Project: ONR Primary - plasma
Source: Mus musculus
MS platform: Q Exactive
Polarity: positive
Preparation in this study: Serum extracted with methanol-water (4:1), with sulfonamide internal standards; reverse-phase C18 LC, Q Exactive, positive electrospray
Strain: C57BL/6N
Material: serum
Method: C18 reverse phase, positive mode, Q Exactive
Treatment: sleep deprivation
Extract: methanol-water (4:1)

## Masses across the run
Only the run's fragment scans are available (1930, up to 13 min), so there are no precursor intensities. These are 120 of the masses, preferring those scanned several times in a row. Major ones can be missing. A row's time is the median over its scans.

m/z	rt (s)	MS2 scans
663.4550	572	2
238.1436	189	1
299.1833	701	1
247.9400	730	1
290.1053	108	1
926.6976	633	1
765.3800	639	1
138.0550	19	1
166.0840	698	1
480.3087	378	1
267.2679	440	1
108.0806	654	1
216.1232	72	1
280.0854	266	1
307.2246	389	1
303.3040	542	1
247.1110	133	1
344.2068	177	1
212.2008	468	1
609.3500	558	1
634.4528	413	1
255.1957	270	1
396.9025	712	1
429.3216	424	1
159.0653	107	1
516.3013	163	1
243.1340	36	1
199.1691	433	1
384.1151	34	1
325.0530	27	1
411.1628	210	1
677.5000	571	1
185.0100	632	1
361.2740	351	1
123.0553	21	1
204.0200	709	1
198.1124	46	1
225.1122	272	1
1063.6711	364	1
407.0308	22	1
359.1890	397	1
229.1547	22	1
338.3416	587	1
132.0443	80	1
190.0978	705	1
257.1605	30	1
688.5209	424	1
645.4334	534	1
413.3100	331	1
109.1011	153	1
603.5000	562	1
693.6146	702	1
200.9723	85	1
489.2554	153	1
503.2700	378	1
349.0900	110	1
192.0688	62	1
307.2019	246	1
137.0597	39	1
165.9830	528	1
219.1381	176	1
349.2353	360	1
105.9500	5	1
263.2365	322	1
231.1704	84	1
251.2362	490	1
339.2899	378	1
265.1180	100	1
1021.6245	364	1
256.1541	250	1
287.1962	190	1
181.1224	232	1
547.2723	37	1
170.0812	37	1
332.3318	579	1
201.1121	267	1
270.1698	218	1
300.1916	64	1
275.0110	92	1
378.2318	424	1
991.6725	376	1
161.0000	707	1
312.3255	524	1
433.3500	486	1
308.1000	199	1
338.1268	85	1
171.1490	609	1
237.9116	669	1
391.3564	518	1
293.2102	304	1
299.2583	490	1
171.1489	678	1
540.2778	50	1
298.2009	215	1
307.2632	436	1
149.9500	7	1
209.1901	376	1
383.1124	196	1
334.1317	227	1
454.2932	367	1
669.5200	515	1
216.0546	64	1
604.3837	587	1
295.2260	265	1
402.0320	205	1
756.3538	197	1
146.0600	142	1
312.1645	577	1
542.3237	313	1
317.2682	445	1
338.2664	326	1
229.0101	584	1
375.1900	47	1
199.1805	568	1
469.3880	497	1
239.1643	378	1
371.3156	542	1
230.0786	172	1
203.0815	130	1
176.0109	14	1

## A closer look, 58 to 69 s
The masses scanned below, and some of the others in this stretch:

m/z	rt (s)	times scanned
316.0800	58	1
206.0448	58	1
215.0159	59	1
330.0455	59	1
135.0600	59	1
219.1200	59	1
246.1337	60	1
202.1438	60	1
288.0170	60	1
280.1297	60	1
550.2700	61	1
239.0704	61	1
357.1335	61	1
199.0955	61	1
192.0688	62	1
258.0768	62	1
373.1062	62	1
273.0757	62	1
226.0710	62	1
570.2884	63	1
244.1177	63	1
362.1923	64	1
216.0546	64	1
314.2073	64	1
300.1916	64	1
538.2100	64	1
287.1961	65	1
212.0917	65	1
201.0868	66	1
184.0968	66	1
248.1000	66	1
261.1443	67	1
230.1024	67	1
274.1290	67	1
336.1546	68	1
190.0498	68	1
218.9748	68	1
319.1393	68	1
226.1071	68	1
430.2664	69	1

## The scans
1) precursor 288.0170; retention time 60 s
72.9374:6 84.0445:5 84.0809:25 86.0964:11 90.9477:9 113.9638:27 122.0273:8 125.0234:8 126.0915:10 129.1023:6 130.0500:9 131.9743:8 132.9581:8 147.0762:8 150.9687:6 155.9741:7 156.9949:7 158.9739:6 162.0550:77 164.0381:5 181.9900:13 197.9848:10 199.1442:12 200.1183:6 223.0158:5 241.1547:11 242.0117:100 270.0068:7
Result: C10H10NO7S+; most likely C10H9NO7S as [M+H]+. No structure assigned. Estimated probability 0.88.
Peak formulas, by exact mass:
84.0445 C4H6NO+
113.9638 C3NO2S+ loss of C7H10O5
125.0234 C6H5O3+ loss of C4H5NO4S
131.9743 C3H2NO3S+ loss of C7H8O4
132.9581 C3HO4S+ loss of C7H9NO3
150.9687 C3H3O5S+ loss of C7H7NO2
156.9949 C6H5O3S+ loss of C4H5NO4
158.9739 C5H3O4S+ loss of C5H7NO3
162.0550 C9H8NO2+ loss of CH2O5S
181.9900 C7H4NO3S+ loss of C3H6O4
197.9848 C7H4NO4S+ loss of C3H6O3
242.0117 C9H8NO5S+ loss of CH2O2
270.0068 C10H8NO6S+ loss of H2O
Ranked candidates for C10H9NO7S [M+H]+:
O=C(O)CC1C(=O)Nc2ccc(OS(=O)(=O)O)cc21 (in silico), p=11%
none of these, p=89%

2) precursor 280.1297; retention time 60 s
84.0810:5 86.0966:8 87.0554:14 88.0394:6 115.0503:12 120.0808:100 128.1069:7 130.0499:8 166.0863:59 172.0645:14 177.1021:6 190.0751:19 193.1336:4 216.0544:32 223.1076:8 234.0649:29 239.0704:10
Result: Best ion formula, uncertain: C13H18N3O4+. A better scan would help confirm this. Estimated probability 0.67.
Peak formulas, by exact mass:
84.0810 C5H10N+ loss of C8H8N2O4
86.0966 C5H12N+ loss of C8H6N2O4
87.0554 C3H7N2O+ loss of C10H11NO3
88.0394 C3H6NO2+ loss of C10H12N2O2
115.0503 C4H7N2O2+ loss of C9H11NO2
120.0808 C8H10N+ loss of C5H8N2O4
128.1069 C7H14NO+ loss of C6H4N2O3
130.0499 C5H8NO3+ loss of C8H10N2O
166.0863 C9H12NO2+ loss of C4H6N2O2
177.1021 C10H13N2O+ loss of C3H5NO3
193.1336 C11H17N2O+ loss of C2HNO3
223.1076 C11H15N2O3+ loss of C2H3NO
Ranked candidates for C13H17N3O4 [M+H]+:
Gly-Gly-Phe, NCC(=O)NCC(=O)NC(Cc1ccccc1)C(=O)O, p=46%
none of these, p=54%

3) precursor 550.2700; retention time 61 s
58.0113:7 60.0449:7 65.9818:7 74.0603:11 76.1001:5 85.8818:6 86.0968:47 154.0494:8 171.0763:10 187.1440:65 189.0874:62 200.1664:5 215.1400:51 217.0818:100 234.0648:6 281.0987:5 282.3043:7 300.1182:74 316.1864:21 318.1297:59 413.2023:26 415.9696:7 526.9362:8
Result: Fragments with one fitting formula: 171.0763 C7H11N2O3+, 86.0968 C5H12N+, 74.0603 C3H8NO+, 60.0449 C2H6NO+.

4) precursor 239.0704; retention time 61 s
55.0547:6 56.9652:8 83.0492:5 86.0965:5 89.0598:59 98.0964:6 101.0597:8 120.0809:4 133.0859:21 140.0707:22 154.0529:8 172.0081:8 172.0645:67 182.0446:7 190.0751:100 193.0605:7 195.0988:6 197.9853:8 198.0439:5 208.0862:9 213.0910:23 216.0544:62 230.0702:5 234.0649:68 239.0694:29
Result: Fragments with one fitting formula: 133.0859 C6H13O3+, 101.0597 C5H9O2+, 98.0964 C6H12N+, 89.0598 C4H9O2+, 55.0547 C4H7+.

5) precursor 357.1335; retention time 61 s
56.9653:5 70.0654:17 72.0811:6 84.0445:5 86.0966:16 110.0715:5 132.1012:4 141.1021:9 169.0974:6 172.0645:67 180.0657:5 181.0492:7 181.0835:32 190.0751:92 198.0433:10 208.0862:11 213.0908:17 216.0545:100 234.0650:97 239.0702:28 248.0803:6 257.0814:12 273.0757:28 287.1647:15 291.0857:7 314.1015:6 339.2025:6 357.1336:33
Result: Fragments with one fitting formula: 169.0974 C8H13N2O2+, 141.1021 C7H13N2O+, 86.0966 C5H12N+, 72.0811 C4H10N+, 70.0654 C4H8N+.

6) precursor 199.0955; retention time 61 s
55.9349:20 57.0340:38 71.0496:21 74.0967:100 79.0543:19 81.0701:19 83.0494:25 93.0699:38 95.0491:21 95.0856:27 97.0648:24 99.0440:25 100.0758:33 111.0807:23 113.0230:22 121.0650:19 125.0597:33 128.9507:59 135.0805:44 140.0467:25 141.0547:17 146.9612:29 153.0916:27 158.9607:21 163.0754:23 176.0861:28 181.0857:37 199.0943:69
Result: Losses from the precursor: H2O to 181.0857, 2 H2O to 163.0754, CH2O2 + H2O to 135.0805. Fragments with one fitting formula: 153.0916 C9H13O2+, 141.0547 C7H9O3+, 135.0805 C9H11O+, 125.0597 C7H9O2+, 121.0650 C8H9O+, 113.0230 C5H5O3+, 111.0807 C7H11O+, 99.0440 C5H7O2+, 97.0648 C6H9O+, 95.0856 C7H11+, 95.0491 C6H7O+, 93.0699 C7H9+, 83.0494 C5H7O+, 81.0701 C6H9+, 79.0543 C6H7+, 71.0496 C4H7O+, 57.0340 C3H5O+.

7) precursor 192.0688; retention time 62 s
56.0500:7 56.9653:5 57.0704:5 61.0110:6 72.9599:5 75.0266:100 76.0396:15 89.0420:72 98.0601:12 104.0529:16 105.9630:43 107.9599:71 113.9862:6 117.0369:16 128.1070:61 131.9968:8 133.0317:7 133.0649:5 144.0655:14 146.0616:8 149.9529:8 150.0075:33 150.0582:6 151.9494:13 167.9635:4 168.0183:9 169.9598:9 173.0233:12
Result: C7H14NO3S+; most likely C7H13NO3S as [M+H]+. No structure assigned. Estimated probability 0.93.
Peak formulas, by exact mass:
56.0500 C3H6N+ loss of C4H8O3S
57.0704 C4H9+ loss of C3H5NO3S
61.0110 C2H5S+ loss of C5H9NO3
75.0266 C3H7S+ loss of C4H7NO3
76.0396 C2H6NO2+ loss of C5H8OS
89.0420 C4H9S+ loss of C3H5NO3
98.0601 C5H8NO+ loss of C2H6O2S
104.0529 C4H10NS+ loss of C3H4O3
117.0369 C5H9OS+ loss of C2H5NO2
128.1070 C7H14NO+ loss of O2S
133.0317 C5H9O2S+ loss of C2H5NO
144.0655 C6H10NO3+ loss of CH4S
150.0582 C5H12NO2S+ loss of C2H2O

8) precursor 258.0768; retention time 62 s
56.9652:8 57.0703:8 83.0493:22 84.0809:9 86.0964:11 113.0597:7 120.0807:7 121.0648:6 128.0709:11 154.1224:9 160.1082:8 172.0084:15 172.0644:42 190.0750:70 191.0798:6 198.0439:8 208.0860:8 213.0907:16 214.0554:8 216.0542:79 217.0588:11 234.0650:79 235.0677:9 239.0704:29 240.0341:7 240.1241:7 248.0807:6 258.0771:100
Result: Fragments with one fitting formula: 160.1082 C6H14N3O2+, 121.0648 C8H9O+, 120.0807 C8H10N+, 83.0493 C5H7O+, 57.0703 C4H9+.

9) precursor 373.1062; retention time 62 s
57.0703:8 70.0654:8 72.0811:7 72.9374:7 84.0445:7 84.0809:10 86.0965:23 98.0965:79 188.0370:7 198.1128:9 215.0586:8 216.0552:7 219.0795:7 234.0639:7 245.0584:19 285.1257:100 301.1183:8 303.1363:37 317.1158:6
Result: Fragments with one fitting formula: 98.0965 C6H12N+, 86.0965 C5H12N+, 84.0809 C5H10N+, 84.0445 C4H6NO+, 72.0811 C4H10N+, 70.0654 C4H8N+, 57.0703 C4H9+.

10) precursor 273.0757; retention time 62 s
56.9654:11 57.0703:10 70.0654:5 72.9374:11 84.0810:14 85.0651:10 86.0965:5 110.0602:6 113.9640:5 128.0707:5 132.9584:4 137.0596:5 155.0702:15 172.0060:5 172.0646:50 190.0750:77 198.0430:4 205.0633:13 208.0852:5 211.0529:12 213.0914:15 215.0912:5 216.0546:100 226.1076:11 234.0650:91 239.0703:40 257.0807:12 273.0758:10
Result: Fragments with one fitting formula: 128.0707 C6H10NO2+, 110.0602 C6H8NO+, 86.0965 C5H12N+, 85.0651 C5H9O+, 84.0810 C5H10N+, 57.0703 C4H9+.

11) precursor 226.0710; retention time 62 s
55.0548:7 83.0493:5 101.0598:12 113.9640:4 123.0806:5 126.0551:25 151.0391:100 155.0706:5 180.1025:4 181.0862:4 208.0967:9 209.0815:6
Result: C10H12NO5+; most likely C10H11NO5 as [M+H]+. No structure assigned. Estimated probability 0.94.
Peak formulas, by exact mass:
55.0548 C4H7+ loss of C6H5NO5
83.0493 C5H7O+ loss of C5H5NO4
101.0598 C5H9O2+ loss of C5H3NO3
123.0806 C8H11O+ loss of C2HNO4
126.0551 C6H8NO2+ loss of C4H4O3
151.0391 C8H7O3+ loss of C2H5NO2
155.0706 C8H11O3+ loss of C2HNO2
Ranked candidates for C10H11NO5 [M+H]+:
3-Methoxy-4-hydroxyhippuric acid, COc1cc(C(=O)NCC(=O)O)ccc1O, p=19%
none of these, p=81%

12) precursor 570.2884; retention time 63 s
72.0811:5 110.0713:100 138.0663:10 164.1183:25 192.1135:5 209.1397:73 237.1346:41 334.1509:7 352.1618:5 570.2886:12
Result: C24H40N7O9+; most likely C24H39N7O9 as [M+H]+. No structure assigned. Estimated probability 0.99.
Peak formulas, by exact mass:
72.0811 C4H10N+
110.0713 C5H8N3+
138.0663 C6H8N3O+
164.1183 C9H14N3+
192.1135 C10H14N3O+
209.1397 C10H17N4O+
237.1346 C11H17N4O2+
570.2886 C24H40N7O9+ (precursor)

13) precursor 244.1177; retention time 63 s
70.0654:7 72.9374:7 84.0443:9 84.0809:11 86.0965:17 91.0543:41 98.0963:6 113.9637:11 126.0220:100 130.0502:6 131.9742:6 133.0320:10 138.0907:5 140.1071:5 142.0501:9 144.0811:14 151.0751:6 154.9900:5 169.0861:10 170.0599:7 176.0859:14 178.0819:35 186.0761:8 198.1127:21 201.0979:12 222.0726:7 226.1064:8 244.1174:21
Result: The ion is C11H18NO5+. A better scan would help confirm this.

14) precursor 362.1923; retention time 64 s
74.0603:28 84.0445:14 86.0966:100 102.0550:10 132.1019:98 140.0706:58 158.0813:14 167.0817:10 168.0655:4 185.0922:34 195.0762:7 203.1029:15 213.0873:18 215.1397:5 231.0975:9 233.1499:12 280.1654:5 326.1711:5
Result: C15H28N3O7+; most likely C15H27N3O7 as [M+H]+. No structure assigned. Estimated probability 0.98.
Peak formulas, by exact mass:
74.0603 C3H8NO+
84.0445 C4H6NO+
86.0966 C5H12N+
102.0550 C4H8NO2+
132.1019 C6H14NO2+
140.0706 C7H10NO2+
158.0813 C7H12NO3+
167.0817 C8H11N2O2+ loss of C7H17NO5
168.0655 C8H10NO3+ loss of C7H18N2O4
185.0922 C8H13N2O3+ loss of C7H15NO4
195.0762 C9H11N2O3+
203.1029 C8H15N2O4+ loss of C7H13NO3
213.0873 C9H13N2O4+ loss of C6H15NO3
215.1397 C10H19N2O3+ loss of C5H9NO4
231.0975 C9H15N2O5+ loss of C6H13NO2
233.1499 C10H21N2O4+ loss of C5H7NO3
280.1654 C14H22N3O3+
326.1711 C15H24N3O5+ loss of 2 H2O
Ranked candidates for C15H27N3O7 [M+H]+:
Glu-Thr-Leu, CC(C)CC(NC(=O)C(NC(=O)C(N)CCC(=O)O)C(C)O)C(=O)O, p=7%
Glu-Thr-Ile, CCC(C)C(NC(=O)C(NC(=O)C(N)CCC(=O)O)C(C)O)C(=O)O, p=4%
none of these, p=89%

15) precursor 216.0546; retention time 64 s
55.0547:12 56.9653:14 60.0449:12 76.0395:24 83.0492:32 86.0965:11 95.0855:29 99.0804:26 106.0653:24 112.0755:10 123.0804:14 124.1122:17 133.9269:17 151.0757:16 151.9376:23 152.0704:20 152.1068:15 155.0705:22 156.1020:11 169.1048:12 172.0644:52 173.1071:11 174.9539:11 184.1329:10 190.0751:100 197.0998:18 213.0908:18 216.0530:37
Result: Losses from the precursor: CO2 to 172.0644. Fragments with one fitting formula: 155.0705 C8H11O3+, 106.0653 C7H8N+, 99.0804 C6H11O+, 83.0492 C5H7O+, 76.0395 C2H6NO2+, 60.0449 C2H6NO+, 55.0547 C4H7+.

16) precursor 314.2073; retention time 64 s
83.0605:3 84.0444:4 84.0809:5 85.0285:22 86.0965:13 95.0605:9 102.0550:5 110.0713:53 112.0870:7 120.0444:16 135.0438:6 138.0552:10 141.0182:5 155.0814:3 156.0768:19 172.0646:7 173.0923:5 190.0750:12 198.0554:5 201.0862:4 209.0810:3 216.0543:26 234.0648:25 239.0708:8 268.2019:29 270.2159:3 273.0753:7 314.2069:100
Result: Best ion formula, uncertain: C15H28N3O4+. Estimated probability 0.69.
Peak formulas, by exact mass:
83.0605 C4H7N2+
84.0444 C4H6NO+
84.0809 C5H10N+
85.0285 C4H5O2+
86.0965 C5H12N+
95.0605 C5H7N2+
102.0550 C4H8NO2+
110.0713 C5H8N3+
112.0870 C5H10N3+
120.0444 C7H6NO+
135.0438 C8H7O2+
138.0552 C7H8NO2+ loss of C8H20N2O2
141.0182 C6H5O4+ loss of C9H23N3
155.0814 C7H11N2O2+ loss of C8H17NO2
156.0768 C6H10N3O2+ loss of C9H18O2
173.0923 C7H13N2O3+ loss of C8H15NO
201.0862 C8H13N2O4+ loss of C7H15N
268.2019 C14H26N3O2+ loss of CH2O2
314.2069 C15H28N3O4+ (precursor)

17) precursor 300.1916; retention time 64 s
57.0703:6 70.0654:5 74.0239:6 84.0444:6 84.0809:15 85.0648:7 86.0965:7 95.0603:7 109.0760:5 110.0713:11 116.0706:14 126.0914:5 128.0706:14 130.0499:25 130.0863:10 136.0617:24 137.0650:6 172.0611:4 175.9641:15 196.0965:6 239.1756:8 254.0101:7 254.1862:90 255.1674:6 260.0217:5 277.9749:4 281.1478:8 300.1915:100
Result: Best ion formula, uncertain: C14H26N3O4+. Estimated probability 0.53.
Peak formulas, by exact mass:
57.0703 C4H9+
70.0654 C4H8N+
74.0239 C2H4NO2+
84.0444 C4H6NO+
84.0809 C5H10N+
85.0648 C5H9O+
86.0965 C5H12N+
95.0603 C5H7N2+
109.0760 C6H9N2+ loss of C8H17NO4
110.0713 C5H8N3+ loss of C9H18O4
116.0706 C5H10NO2+ loss of C9H16N2O2
126.0914 C7H12NO+ loss of C7H14N2O3
128.0706 C6H10NO2+ loss of C8H16N2O2
130.0499 C5H8NO3+ loss of C9H18N2O
130.0863 C6H12NO2+ loss of C8H14N2O2
172.0611 C7H10NO4+ loss of C7H16N2
196.0965 C10H14NO3+ loss of C4H12N2O
239.1756 C13H23N2O2+ loss of CH3NO2
254.1862 C13H24N3O2+ loss of CH2O2
300.1915 C14H26N3O4+ (precursor)

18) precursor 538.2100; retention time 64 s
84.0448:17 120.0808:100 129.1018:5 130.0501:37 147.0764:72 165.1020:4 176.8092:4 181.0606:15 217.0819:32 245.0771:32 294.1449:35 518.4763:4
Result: Fragments with one fitting formula: 147.0764 C5H11N2O3+, 130.0501 C5H8NO3+, 120.0808 C8H10N+, 84.0448 C4H6NO+.

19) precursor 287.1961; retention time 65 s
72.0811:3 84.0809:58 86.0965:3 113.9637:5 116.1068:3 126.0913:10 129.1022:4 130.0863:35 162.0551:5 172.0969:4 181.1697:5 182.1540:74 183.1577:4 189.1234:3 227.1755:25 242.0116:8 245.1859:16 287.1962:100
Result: Level 3: related to the [M+H]+ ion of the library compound, CCCNCCCCC(NC(C)=O)C(=O)O, with +C3H4O (+56.0262 Da). Ion C14H27N2O4+, neutral C14H26N2O4. The formula is firmer than the structure.
Peak formulas, by exact mass:
84.0809 C5H10N+
86.0965 C5H12N+
126.0913 C7H12NO+ loss of C7H15NO3
130.0863 C6H12NO2+ loss of C8H15NO2
172.0969 C8H14NO3+ loss of C6H13NO
182.1540 C11H20NO+ loss of C3H7NO3
227.1755 C12H23N2O2+ loss of C2H4O2
245.1859 C12H25N2O3+ loss of C2H2O
287.1962 C14H27N2O4+ (precursor)

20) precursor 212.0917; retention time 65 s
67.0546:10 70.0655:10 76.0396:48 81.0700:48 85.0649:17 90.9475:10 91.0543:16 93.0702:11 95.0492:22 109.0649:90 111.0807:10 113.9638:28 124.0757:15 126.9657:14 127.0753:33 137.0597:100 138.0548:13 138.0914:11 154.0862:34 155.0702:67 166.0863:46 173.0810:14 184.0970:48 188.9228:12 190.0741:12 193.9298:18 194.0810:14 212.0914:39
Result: The ion is C10H14NO4+. Estimated probability 0.99.
Peak formulas, by exact mass:
67.0546 C5H7+ loss of C5H7NO4
70.0655 C4H8N+ loss of C6H6O4
76.0396 C2H6NO2+ loss of C8H8O2
81.0700 C6H9+ loss of C4H5NO4
85.0649 C5H9O+ loss of C5H5NO3
91.0543 C7H7+ loss of C3H7NO4
93.0702 C7H9+ loss of C3H5NO4
95.0492 C6H7O+ loss of C4H7NO3
109.0649 C7H9O+ loss of C3H5NO3
111.0807 C7H11O+ loss of C3H3NO3
124.0757 C7H10NO+ loss of C3H4O3
127.0753 C7H11O2+ loss of C3H3NO2
137.0597 C8H9O2+ loss of C2H5NO2
138.0548 C7H8NO2+ loss of C3H6O2
138.0914 C8H12NO+ loss of C2H2O3
154.0862 C8H12NO2+ loss of C2H2O2
155.0702 C8H11O3+ loss of C2H3NO
166.0863 C9H12NO2+ loss of CH2O2
173.0810 C8H13O4+ loss of C2HN
184.0970 C9H14NO3+ loss of CO
194.0810 C10H12NO3+ loss of H2O
212.0914 C10H14NO4+ (precursor)

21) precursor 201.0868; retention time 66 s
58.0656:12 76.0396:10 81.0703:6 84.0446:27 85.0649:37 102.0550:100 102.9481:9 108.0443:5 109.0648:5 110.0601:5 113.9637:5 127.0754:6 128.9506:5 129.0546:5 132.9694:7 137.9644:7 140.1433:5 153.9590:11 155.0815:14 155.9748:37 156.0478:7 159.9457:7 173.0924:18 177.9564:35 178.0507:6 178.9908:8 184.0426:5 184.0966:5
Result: The ion is C8H13N2O4+. Estimated probability 0.99.
Peak formulas, by exact mass:
58.0656 C3H8N+ loss of C5H5NO4
76.0396 C2H6NO2+ loss of C6H7NO2
81.0703 C6H9+ loss of C2H4N2O4
84.0446 C4H6NO+ loss of C4H7NO3
85.0649 C5H9O+ loss of C3H4N2O3
102.0550 C4H8NO2+ loss of C4H5NO2
108.0443 C6H6NO+ loss of C2H7NO3
109.0648 C7H9O+ loss of CH4N2O3
110.0601 C6H8NO+ loss of C2H5NO3
127.0754 C7H11O2+ loss of CH2N2O2
129.0546 C6H9O3+ loss of C2H4N2O
155.0815 C7H11N2O2+ loss of CH2O2
173.0924 C7H13N2O3+ loss of CO

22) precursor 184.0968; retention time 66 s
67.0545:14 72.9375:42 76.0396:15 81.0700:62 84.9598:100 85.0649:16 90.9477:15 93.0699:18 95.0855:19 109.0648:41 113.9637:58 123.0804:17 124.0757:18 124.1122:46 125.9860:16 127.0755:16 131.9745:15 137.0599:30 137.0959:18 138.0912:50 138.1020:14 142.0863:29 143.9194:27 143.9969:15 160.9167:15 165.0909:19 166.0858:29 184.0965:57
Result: Best ion formula, uncertain: C9H14NO3+. Possibly formed in the source. Estimated probability 0.70.
Peak formulas, by exact mass:
67.0545 C5H7+ loss of C4H7NO3
76.0396 C2H6NO2+ loss of C7H8O
81.0700 C6H9+ loss of C3H5NO3
85.0649 C5H9O+ loss of C4H5NO2
93.0699 C7H9+ loss of C2H5NO3
95.0855 C7H11+ loss of C2H3NO3
109.0648 C7H9O+ loss of C2H5NO2
123.0804 C8H11O+ loss of CH3NO2
124.0757 C7H10NO+ loss of C2H4O2
127.0755 C7H11O2+ loss of C2H3NO
137.0599 C8H9O2+ loss of CH5NO
138.0912 C8H12NO+ loss of CH2O2
142.0863 C7H12NO2+ loss of C2H2O
166.0858 C9H12NO2+ loss of H2O
184.0965 C9H14NO3+ (precursor)

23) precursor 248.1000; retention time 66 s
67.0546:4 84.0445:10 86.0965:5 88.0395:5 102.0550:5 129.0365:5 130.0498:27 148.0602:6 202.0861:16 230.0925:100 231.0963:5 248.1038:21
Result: Fragments with one fitting formula: 130.0498 C5H8NO3+, 102.0550 C4H8NO2+, 86.0965 C5H12N+, 84.0445 C4H6NO+.

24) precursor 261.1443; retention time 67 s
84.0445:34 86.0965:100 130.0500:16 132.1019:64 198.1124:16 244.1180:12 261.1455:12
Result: C11H20N2O5, seen as [M+H]+. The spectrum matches gamma-Glutamylleucine, CC(C)CC(N=C(O)CCC(N)C(=O)O)C(=O)O (MSI level 2). Regioisomers cannot be ruled out by MS2.
Peak formulas, by exact mass:
84.0445 C4H6NO+ loss of C7H15NO4
86.0965 C5H12N+ loss of C6H9NO5
130.0500 C5H8NO3+ loss of C6H13NO2
132.1019 C6H14NO2+ loss of C5H7NO3
198.1124 C10H16NO3+ loss of CH5NO2
244.1180 C11H18NO5+ loss of NH3
261.1455 C11H21N2O5+ (precursor)

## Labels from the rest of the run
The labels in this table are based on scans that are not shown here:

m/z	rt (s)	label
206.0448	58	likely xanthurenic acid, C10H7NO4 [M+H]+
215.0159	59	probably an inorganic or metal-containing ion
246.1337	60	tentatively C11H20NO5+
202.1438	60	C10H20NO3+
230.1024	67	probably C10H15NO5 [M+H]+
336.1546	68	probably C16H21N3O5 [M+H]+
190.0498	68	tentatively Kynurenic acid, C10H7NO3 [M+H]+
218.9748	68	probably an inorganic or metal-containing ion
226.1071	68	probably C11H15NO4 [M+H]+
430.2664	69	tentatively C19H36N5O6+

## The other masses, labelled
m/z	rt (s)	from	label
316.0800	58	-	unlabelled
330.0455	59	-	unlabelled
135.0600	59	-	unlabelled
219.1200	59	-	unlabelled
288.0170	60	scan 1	probably C10H9NO7S [M+H]+
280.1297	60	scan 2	tentatively C13H18N3O4+
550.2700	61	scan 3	unlabelled
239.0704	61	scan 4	unlabelled
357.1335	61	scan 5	unlabelled
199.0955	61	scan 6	unlabelled
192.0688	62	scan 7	probably C7H13NO3S [M+H]+
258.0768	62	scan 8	unlabelled
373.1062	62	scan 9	unlabelled
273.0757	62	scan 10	unlabelled
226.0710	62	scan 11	probably C10H11NO5 [M+H]+
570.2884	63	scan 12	probably C24H39N7O9 [M+H]+
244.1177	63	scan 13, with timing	probably [M+H-NH3]+ of the molecule that gives 261.1443 (putatively gamma-Glutamylleucine or an isomer)
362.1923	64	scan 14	probably C15H27N3O7 [M+H]+
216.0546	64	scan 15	unlabelled
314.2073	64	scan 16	tentatively C15H28N3O4+
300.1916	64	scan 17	tentatively C14H26N3O4+
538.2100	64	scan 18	unlabelled
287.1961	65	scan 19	probably C14H26N2O4 [M+H]+
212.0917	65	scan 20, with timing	probably [M+H-H2O]+ of the molecule that gives 230.1024 (C10H15NO5)
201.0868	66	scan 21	C8H13N2O4+
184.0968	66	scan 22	tentatively C9H14NO3+
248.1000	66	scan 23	unlabelled
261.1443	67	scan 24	putatively gamma-Glutamylleucine or an isomer, C11H20N2O5 [M+H]+
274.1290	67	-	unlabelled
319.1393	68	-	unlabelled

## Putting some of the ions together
- At 67 s, 2 masses probably come from one molecule, putatively gamma-Glutamylleucine or an isomer (C11H20N2O5): 261.1443 [M+H]+ and 244.1177 [M+H-NH3]+.
- At 67 s, 2 masses probably come from one molecule, C10H15NO5: 230.1024 [M+H]+ and 212.0917 [M+H-H2O]+.